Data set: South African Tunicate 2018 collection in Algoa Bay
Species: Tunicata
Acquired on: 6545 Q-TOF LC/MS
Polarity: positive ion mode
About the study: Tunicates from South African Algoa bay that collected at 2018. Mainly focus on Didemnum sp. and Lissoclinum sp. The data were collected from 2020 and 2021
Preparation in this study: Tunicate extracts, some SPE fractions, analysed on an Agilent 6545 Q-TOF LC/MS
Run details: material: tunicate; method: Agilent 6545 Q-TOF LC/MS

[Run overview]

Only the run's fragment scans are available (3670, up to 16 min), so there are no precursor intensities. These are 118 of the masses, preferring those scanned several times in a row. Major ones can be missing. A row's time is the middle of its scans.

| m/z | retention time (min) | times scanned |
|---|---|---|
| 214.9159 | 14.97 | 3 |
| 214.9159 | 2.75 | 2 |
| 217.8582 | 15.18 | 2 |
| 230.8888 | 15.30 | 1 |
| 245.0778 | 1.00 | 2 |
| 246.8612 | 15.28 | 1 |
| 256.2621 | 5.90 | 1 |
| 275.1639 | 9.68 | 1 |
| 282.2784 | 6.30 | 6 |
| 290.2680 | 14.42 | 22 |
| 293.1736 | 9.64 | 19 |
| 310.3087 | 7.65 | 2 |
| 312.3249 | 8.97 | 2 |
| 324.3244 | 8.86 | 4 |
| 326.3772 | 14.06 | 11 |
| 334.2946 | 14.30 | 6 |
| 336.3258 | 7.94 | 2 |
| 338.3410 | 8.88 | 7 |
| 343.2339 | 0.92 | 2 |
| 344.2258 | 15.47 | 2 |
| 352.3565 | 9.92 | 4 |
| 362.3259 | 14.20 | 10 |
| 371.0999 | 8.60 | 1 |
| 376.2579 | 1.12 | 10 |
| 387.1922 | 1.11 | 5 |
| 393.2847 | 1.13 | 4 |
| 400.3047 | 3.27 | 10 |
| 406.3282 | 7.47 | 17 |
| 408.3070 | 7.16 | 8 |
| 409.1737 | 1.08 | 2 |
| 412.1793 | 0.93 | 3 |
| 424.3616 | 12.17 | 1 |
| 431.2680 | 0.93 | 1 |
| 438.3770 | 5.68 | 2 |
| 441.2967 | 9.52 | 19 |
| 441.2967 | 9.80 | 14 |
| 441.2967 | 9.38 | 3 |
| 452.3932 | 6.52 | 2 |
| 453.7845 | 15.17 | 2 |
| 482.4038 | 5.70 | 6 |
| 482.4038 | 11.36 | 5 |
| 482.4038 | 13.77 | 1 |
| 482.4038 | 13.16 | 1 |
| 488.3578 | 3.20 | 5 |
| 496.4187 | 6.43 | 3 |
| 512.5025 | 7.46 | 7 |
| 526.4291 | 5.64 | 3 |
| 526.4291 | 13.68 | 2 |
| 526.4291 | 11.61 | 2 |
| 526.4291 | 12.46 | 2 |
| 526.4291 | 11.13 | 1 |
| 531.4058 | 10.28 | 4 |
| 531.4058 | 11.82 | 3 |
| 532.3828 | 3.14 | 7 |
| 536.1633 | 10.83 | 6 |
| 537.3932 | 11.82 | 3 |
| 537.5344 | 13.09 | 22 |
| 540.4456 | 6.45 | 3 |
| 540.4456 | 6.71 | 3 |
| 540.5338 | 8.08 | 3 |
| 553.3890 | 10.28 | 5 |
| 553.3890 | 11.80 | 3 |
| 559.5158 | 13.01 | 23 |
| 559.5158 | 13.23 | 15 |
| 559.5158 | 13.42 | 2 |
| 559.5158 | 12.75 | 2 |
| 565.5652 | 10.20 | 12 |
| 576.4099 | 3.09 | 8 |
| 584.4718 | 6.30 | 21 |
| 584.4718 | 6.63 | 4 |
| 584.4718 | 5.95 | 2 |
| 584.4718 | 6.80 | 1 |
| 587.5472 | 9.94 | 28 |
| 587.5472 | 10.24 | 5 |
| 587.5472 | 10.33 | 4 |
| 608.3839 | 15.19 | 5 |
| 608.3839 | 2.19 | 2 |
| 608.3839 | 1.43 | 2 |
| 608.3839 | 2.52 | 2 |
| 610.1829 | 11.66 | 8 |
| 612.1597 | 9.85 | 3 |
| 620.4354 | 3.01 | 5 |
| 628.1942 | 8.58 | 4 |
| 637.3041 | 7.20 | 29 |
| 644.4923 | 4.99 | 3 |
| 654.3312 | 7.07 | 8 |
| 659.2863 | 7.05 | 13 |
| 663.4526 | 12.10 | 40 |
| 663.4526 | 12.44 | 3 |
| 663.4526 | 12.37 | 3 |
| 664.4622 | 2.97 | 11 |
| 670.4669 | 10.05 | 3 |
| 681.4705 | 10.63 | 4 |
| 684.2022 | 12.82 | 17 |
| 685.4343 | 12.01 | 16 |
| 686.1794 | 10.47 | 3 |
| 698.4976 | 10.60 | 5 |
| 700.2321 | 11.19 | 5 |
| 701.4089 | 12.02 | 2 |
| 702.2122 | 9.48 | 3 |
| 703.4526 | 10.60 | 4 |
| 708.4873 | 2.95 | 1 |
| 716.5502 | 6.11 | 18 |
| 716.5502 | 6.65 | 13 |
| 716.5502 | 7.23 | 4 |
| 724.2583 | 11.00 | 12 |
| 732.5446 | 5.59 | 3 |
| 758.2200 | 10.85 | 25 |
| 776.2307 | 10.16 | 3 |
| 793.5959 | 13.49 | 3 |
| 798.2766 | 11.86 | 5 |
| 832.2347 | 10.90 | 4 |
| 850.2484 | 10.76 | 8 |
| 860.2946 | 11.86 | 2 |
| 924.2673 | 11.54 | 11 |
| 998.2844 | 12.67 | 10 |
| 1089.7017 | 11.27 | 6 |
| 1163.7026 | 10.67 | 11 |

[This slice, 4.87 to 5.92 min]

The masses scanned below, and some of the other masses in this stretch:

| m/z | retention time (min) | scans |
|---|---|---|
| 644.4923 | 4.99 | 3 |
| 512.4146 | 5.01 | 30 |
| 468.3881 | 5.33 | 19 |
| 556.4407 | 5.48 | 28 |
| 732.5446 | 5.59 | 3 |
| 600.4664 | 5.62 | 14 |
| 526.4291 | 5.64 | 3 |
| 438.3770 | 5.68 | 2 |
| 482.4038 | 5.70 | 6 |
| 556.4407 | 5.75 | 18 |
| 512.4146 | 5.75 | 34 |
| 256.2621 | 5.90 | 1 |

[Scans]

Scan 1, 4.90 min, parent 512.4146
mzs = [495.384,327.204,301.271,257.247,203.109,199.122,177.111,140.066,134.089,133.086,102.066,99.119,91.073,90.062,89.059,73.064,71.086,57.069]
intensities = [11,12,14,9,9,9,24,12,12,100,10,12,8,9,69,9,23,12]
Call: [M+NH4]+ of C26H54O8; a weak lead is Dodecylheptaglycol, CCCCCCCCCCCCOCCOCCOCCOCCOCCOCCOCCO or something close to it. Class: Organooxygen compounds.
Peak assignments:
- 71.086: C5H11+
- 73.064: C4H9O+
- 89.059: C4H9O2+
- 133.086: C6H13O3+
- 257.247: C16H33O2+

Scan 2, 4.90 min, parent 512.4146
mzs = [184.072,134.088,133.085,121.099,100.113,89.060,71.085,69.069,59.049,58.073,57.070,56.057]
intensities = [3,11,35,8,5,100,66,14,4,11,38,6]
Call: [M+NH4]+ of C26H54O8; a weak lead is Dodecylheptaglycol, CCCCCCCCCCCCOCCOCCOCCOCCOCCOCCOCCO or something close to it. Class: Organooxygen compounds.
Peak assignments:
- 57.070: C4H9+
- 59.049: C3H7O+
- 69.069: C5H9+
- 71.085: C5H11+
- 89.060: C4H9O2+

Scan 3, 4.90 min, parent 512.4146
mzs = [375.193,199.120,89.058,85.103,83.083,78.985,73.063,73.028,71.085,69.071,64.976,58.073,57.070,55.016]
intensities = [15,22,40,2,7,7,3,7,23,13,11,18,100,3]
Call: Composition C26H58NO8+; not identified further. This scan alone may not settle the call.
Peak assignments:
- 57.070: C4H9+
- 71.085: C5H11+
- 73.028: C3H5O2+

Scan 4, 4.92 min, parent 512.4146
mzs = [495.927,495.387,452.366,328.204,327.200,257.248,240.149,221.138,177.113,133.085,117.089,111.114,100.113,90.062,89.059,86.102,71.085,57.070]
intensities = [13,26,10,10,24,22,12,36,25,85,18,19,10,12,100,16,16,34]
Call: Ion C26H58NO8+, likely [M+NH4]+ of C26H54O8; structure open. Class: Organooxygen compounds.
Peak assignments:
- 57.070: C4H9+
- 71.085: C5H11+
- 89.059: C4H9O2+
- 133.085: C6H13O3+
- 177.113: C8H17O4+
- 221.138: C10H21O5+
- 257.248: C16H33O2+
- 327.200: C14H31O8+ loss of C12H27N
- 495.387: C26H55O8+ loss of NH3
Structure candidates for C26H54O8 [M+NH4]+, most likely first:
- Dodecylheptaglycol, CCCCCCCCCCCCOCCOCCOCCOCCOCCOCCOCCO 38%
- CCCCCCOCCOCCOCCOCCOCCOCCOCCOCCCCCC 4%
- not listed 58%

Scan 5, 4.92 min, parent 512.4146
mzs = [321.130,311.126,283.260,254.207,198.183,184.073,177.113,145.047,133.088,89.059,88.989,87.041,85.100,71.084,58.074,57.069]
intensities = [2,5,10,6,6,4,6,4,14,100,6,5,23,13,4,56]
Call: [M+NH4]+ of C26H54O8; a weak lead is Dodecylheptaglycol, CCCCCCCCCCCCOCCOCCOCCOCCOCCOCCOCCO or something close to it. Class: Organooxygen compounds.
Peak assignments:
- 57.069: C4H9+
- 85.100: C6H13+
- 89.059: C4H9O2+
- 177.113: C8H17O4+

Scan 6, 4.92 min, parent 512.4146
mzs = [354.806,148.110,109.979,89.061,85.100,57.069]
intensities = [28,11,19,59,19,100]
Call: Composition C26H58NO8+; not identified further. This scan alone may not settle the call.

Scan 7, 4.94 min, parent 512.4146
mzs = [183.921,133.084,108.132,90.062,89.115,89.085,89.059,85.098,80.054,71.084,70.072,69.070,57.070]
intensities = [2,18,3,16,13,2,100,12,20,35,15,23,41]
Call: Ion C26H58NO8+, likely [M+NH4]+ of C26H54O8; structure open. This scan alone may not settle the call.
Peak assignments:
- 57.070: C4H9+
- 69.070: C5H9+
- 89.059: C4H9O2+
Structure candidates for C26H54O8 [M+NH4]+, most likely first:
- Dodecylheptaglycol, CCCCCCCCCCCCOCCOCCOCCOCCOCCOCCOCCO 35%
- CCCCCCOCCOCCOCCOCCOCCOCCOCCOCCCCCC 8%
- not listed 57%

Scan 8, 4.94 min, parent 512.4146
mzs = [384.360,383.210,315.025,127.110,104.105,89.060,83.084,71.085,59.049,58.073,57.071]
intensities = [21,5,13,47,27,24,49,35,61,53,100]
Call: Ion formula probably C26H58NO8+.

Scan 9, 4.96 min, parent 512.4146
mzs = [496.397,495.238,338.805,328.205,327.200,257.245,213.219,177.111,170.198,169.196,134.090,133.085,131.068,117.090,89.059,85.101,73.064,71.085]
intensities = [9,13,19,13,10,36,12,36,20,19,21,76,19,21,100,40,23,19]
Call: Ion C26H58NO8+, likely [M+NH4]+ of C26H54O8; structure open. This scan alone may not settle the call.
Peak assignments:
- 71.085: C5H11+
- 73.064: C4H9O+
- 85.101: C6H13+
- 89.059: C4H9O2+
- 133.085: C6H13O3+
- 177.111: C8H17O4+
- 327.200: C14H31O8+ loss of C12H27N
Structure candidates for C26H54O8 [M+NH4]+, most likely first:
- Dodecylheptaglycol, CCCCCCCCCCCCOCCOCCOCCOCCOCCOCCOCCO 31%
- CCCCCCOCCOCCOCCOCCOCCOCCOCCOCCCCCC 4%
- not listed 65%

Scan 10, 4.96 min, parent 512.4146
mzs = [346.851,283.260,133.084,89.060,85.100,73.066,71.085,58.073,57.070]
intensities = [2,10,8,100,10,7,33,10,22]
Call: [M+NH4]+ of C26H54O8; a weak lead is Dodecylheptaglycol, CCCCCCCCCCCCOCCOCCOCCOCCOCCOCCOCCO or something close to it. Class: Organooxygen compounds.
Peak assignments:
- 57.070: C4H9+
- 71.085: C5H11+
- 73.066: C4H9O+
- 85.100: C6H13+
- 89.060: C4H9O2+

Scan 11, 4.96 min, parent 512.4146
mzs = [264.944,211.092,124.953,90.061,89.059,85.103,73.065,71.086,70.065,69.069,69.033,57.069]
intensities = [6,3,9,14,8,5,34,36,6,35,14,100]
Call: Ion C26H58NO8+, likely [M+NH4]+ of C26H54O8; structure open. This scan alone may not settle the call.
Peak assignments:
- 57.069: C4H9+
- 69.033: C4H5O+
- 69.069: C5H9+
- 71.086: C5H11+
- 73.065: C4H9O+
- 89.059: C4H9O2+
Structure candidates for C26H54O8 [M+NH4]+, most likely first:
- Dodecylheptaglycol, CCCCCCCCCCCCOCCOCCOCCOCCOCCOCCOCCO 36%
- CCCCCCOCCOCCOCCOCCOCCOCCOCCOCCCCCC 9%
- CCCCCCCOCCOCCOCCOCCOCCOCCOCCOCCCCC 3%
- not listed 52%

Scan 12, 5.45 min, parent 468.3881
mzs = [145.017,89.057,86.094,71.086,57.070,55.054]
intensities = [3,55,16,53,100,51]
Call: Ion C24H54NO7+, likely [M+NH4]+ of C24H50O7; structure open. Class: Organooxygen compounds.
Peak assignments:
- 55.054: C4H7+
- 57.070: C4H9+
- 71.086: C5H11+
Structure candidates for C24H50O7 [M+NH4]+, most likely first:
- Hexaethylene glycol monododecyl ether, CCCCCCCCCCCCOCCOCCOCCOCCOCCOCCO 54%
- not listed 46%

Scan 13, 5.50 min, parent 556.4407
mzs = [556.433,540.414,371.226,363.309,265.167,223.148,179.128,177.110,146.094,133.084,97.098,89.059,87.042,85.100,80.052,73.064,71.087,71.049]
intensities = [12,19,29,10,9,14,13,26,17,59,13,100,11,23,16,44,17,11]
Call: Ion C28H62NO9+, likely [M+NH4]+ of C28H58O9; structure open. Class: Organooxygen compounds.
Peak assignments:
- 71.049: C4H7O+
- 73.064: C4H9O+
- 85.100: C6H13+
- 89.059: C4H9O2+
- 179.128: C8H19O4+
- 223.148: C17H19+
- 363.309: C20H43O5+ loss of C8H19NO4
- 371.226: C16H35O9+ loss of C12H27N
Structure candidates for C28H58O9 [M+NH4]+, most likely first:
- Octaethylene glycol monododecyl ether, CCCCCCCCCCCCOCCOCCOCCOCCOCCOCCOCCOCCO 50%
- CCCCCCOCCOCCOCCOCCOCCOCCOCCOCCOCCCCCC 4%
- not listed 46%

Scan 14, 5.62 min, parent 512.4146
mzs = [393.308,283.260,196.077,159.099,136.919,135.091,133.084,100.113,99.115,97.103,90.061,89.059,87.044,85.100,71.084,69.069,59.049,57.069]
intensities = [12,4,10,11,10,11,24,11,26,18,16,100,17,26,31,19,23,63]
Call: Ion C26H58NO8+, likely [M+NH4]+ of C26H54O8; structure open. Class: Organooxygen compounds.
Peak assignments:
- 57.069: C4H9+
- 59.049: C3H7O+
- 69.069: C5H9+
- 85.100: C6H13+
- 87.044: C4H7O2+
- 89.059: C4H9O2+
Structure candidates for C26H54O8 [M+NH4]+, most likely first:
- Dodecylheptaglycol, CCCCCCCCCCCCOCCOCCOCCOCCOCCOCCOCCO 53%
- not listed 47%

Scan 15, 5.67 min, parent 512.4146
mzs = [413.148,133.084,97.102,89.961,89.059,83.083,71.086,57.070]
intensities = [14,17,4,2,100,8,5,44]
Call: Ion C26H58NO8+, likely [M+NH4]+ of C26H54O8; structure open. Class: Organooxygen compounds.
Peak assignments:
- 57.070: C4H9+
- 71.086: C5H11+
- 89.059: C4H9O2+
Structure candidates for C26H54O8 [M+NH4]+, most likely first:
- Dodecylheptaglycol, CCCCCCCCCCCCOCCOCCOCCOCCOCCOCCOCCO 53%
- not listed 47%

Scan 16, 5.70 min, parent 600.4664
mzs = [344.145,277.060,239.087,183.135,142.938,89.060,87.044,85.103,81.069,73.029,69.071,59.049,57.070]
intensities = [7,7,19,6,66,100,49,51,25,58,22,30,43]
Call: Polidocanol, CCCCCCCCCCCCOCCOCCOCCOCCOCCOCCOCCOCCOCCO or a close isomer (C30H62O10, [M+NH4]+). Class: Organooxygen compounds.
Peak assignments:
- 57.070: C4H9+
- 59.049: C3H7O+
- 69.071: C5H9+
- 73.029: C3H5O2+
- 87.044: C4H7O2+
- 89.060: C4H9O2+
Structure candidates for C30H62O10 [M+NH4]+, most likely first:
- Polidocanol, CCCCCCCCCCCCOCCOCCOCCOCCOCCOCCOCCOCCOCCO 44%
- CCCCCCOCCOCCOCCOCCOCCOCCOCCOCCOCCOCCCCCC 5%
- CCCCCCCCOCCOCCOCCOCCOCCOCCOCCOCCOCCOCCCC 3%
- CCCCCCCCCCCCC(O)COCCOCCOCCOCCOCCOCCOCCOCCO 3%
- not listed 45%

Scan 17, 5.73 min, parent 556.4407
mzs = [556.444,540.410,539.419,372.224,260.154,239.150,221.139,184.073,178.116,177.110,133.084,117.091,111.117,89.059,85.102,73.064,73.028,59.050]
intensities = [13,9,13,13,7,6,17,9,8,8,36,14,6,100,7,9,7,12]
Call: Ion C28H62NO9+, likely [M+NH4]+ of C28H58O9; structure open. Class: Organooxygen compounds.
Peak assignments:
- 59.050: C3H7O+
- 73.028: C3H5O2+
- 73.064: C4H9O+
- 89.059: C4H9O2+
- 111.117: C8H15+
- 117.091: C6H13O2+
- 221.139: C10H21O5+
- 239.150: C10H23O6+
- 372.224: C15H34NO9+ loss of C13H28
- 540.410: C27H58NO9+ loss of CH4
- 556.444: C28H62NO9+ (precursor)
Structure candidates for C28H58O9 [M+NH4]+, most likely first:
- Octaethylene glycol monododecyl ether, CCCCCCCCCCCCOCCOCCOCCOCCOCCOCCOCCOCCO 50%
- CCCCCCOCCOCCOCCOCCOCCOCCOCCOCCOCCCCCC 8%
- CCCCCCCOCCOCCOCCOCCOCCOCCOCCOCCOCCCCC 6%
- not listed 36%

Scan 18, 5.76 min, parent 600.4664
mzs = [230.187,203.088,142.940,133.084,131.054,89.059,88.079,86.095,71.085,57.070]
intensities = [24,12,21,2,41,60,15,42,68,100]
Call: Polidocanol, CCCCCCCCCCCCOCCOCCOCCOCCOCCOCCOCCOCCOCCO or a close isomer (C30H62O10, [M+NH4]+). Class: Organooxygen compounds.
Peak assignments:
- 57.070: C4H9+
- 71.085: C5H11+
- 89.059: C4H9O2+
Structure candidates for C30H62O10 [M+NH4]+, most likely first:
- Polidocanol, CCCCCCCCCCCCOCCOCCOCCOCCOCCOCCOCCOCCOCCO 37%
- CCCCCCCCOCCOCCOCCOCCOCCOCCOCCOCCOCCOCCCC 5%
- not listed 58%

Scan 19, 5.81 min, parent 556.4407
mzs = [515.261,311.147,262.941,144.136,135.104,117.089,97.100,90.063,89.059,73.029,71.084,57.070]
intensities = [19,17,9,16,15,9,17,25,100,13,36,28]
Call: Ion C28H62NO9+, likely [M+NH4]+ of C28H58O9; structure open. Class: Organooxygen compounds.
Peak assignments:
- 57.070: C4H9+
- 89.059: C4H9O2+
- 97.100: C7H13+
Structure candidates for C28H58O9 [M+NH4]+, most likely first:
- Octaethylene glycol monododecyl ether, CCCCCCCCCCCCOCCOCCOCCOCCOCCOCCOCCOCCO 45%
- CCCCCCCCOCCOCCOCCOCCOCCOCCOCCOCCOCCCC 4%
- CCCCCCOCCOCCOCCOCCOCCOCCOCCOCCOCCCCCC 4%
- not listed 47%

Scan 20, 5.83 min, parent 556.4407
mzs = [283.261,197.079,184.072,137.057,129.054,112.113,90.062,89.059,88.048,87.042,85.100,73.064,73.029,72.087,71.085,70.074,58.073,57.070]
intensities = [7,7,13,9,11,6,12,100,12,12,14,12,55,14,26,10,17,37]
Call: Ion C28H62NO9+, likely [M+NH4]+ of C28H58O9; structure open. Class: Organooxygen compounds.
Peak assignments:
- 57.070: C4H9+
- 71.085: C5H11+
- 73.029: C3H5O2+
- 85.100: C6H13+
- 89.059: C4H9O2+
- 129.054: C6H9O3+
Structure candidates for C28H58O9 [M+NH4]+, most likely first:
- Octaethylene glycol monododecyl ether, CCCCCCCCCCCCOCCOCCOCCOCCOCCOCCOCCOCCO 45%
- CCCCCCOCCOCCOCCOCCOCCOCCOCCOCCOCCCCCC 4%
- not listed 51%

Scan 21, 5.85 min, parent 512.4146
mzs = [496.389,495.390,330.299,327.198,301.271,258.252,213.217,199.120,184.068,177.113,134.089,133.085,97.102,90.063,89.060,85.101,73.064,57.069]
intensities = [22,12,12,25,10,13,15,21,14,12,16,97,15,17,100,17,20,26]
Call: Composition C26H58NO8+; not identified further. Class: Organooxygen compounds.
Peak assignments:
- 57.069: C4H9+
- 73.064: C4H9O+
- 85.101: C6H13+
- 89.060: C4H9O2+
- 97.102: C7H13+
- 133.085: C6H13O3+
- 177.113: C8H17O4+
- 495.390: C26H55O8+ loss of NH3

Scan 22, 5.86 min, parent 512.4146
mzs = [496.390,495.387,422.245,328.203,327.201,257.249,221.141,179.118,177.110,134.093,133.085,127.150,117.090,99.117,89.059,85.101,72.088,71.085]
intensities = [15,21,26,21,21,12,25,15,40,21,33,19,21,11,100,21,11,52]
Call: Composition C26H58NO8+; not identified further. Class: Organooxygen compounds.
Peak assignments:
- 71.085: C5H11+
- 85.101: C6H13+
- 89.059: C4H9O2+
- 99.117: C7H15+
- 117.090: C6H13O2+
- 221.141: C13H19NO2+•
- 257.249: C16H33O2+
- 327.201: C14H31O8+ loss of C12H27N
- 495.387: C26H55O8+ loss of NH3

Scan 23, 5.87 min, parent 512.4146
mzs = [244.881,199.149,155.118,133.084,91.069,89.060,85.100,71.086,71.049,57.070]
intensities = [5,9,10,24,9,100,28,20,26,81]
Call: Ion C26H58NO8+, likely [M+NH4]+ of C26H54O8; structure open. Class: Organooxygen compounds.
Peak assignments:
- 57.070: C4H9+
- 71.049: C4H7O+
- 71.086: C5H11+
- 85.100: C6H13+
- 89.060: C4H9O2+
- 199.149: C15H19+
Structure candidates for C26H54O8 [M+NH4]+, most likely first:
- Dodecylheptaglycol, CCCCCCCCCCCCOCCOCCOCCOCCOCCOCCOCCO 53%
- not listed 47%

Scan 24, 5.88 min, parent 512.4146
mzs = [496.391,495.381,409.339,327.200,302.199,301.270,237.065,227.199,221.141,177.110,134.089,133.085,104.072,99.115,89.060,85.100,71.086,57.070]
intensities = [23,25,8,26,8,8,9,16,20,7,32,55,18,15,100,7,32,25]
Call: Composition C26H58NO8+; not identified further. Class: Organooxygen compounds.
Peak assignments:
- 57.070: C4H9+
- 71.086: C5H11+
- 85.100: C6H13+
- 89.060: C4H9O2+
- 133.085: C6H13O3+
- 221.141: C13H19NO2+•
- 327.200: C14H31O8+ loss of C12H27N

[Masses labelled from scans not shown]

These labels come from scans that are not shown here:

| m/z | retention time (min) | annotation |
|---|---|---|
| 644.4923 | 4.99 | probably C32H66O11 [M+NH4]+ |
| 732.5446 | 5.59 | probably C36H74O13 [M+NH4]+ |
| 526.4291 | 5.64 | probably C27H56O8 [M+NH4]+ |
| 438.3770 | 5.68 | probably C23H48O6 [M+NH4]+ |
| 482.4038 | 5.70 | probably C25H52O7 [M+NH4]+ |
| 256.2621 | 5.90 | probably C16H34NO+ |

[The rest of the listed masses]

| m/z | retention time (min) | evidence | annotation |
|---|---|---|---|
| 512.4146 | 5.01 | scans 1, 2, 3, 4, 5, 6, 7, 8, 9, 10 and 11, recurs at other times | tentatively Dodecylheptaglycol or an isomer, C26H54O8 [M+NH4]+, usually a lab contaminant (perhaps background, or a peak's tail) |
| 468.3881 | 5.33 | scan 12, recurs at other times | probably C24H50O7 [M+NH4]+ (perhaps background, or a peak's tail) |
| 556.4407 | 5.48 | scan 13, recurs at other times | probably C28H58O9 [M+NH4]+ (perhaps background, or a peak's tail) |
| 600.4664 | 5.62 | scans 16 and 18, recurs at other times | Polidocanol or an isomer, C30H62O10 [M+NH4]+, usually a lab contaminant (perhaps background, or a peak's tail) |
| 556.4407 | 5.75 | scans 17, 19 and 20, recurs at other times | probably C28H58O9 [M+NH4]+ (perhaps background, or a peak's tail) |
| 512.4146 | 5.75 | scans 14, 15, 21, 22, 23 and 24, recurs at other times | probably C26H54O8 [M+NH4]+ (perhaps background, or a peak's tail) |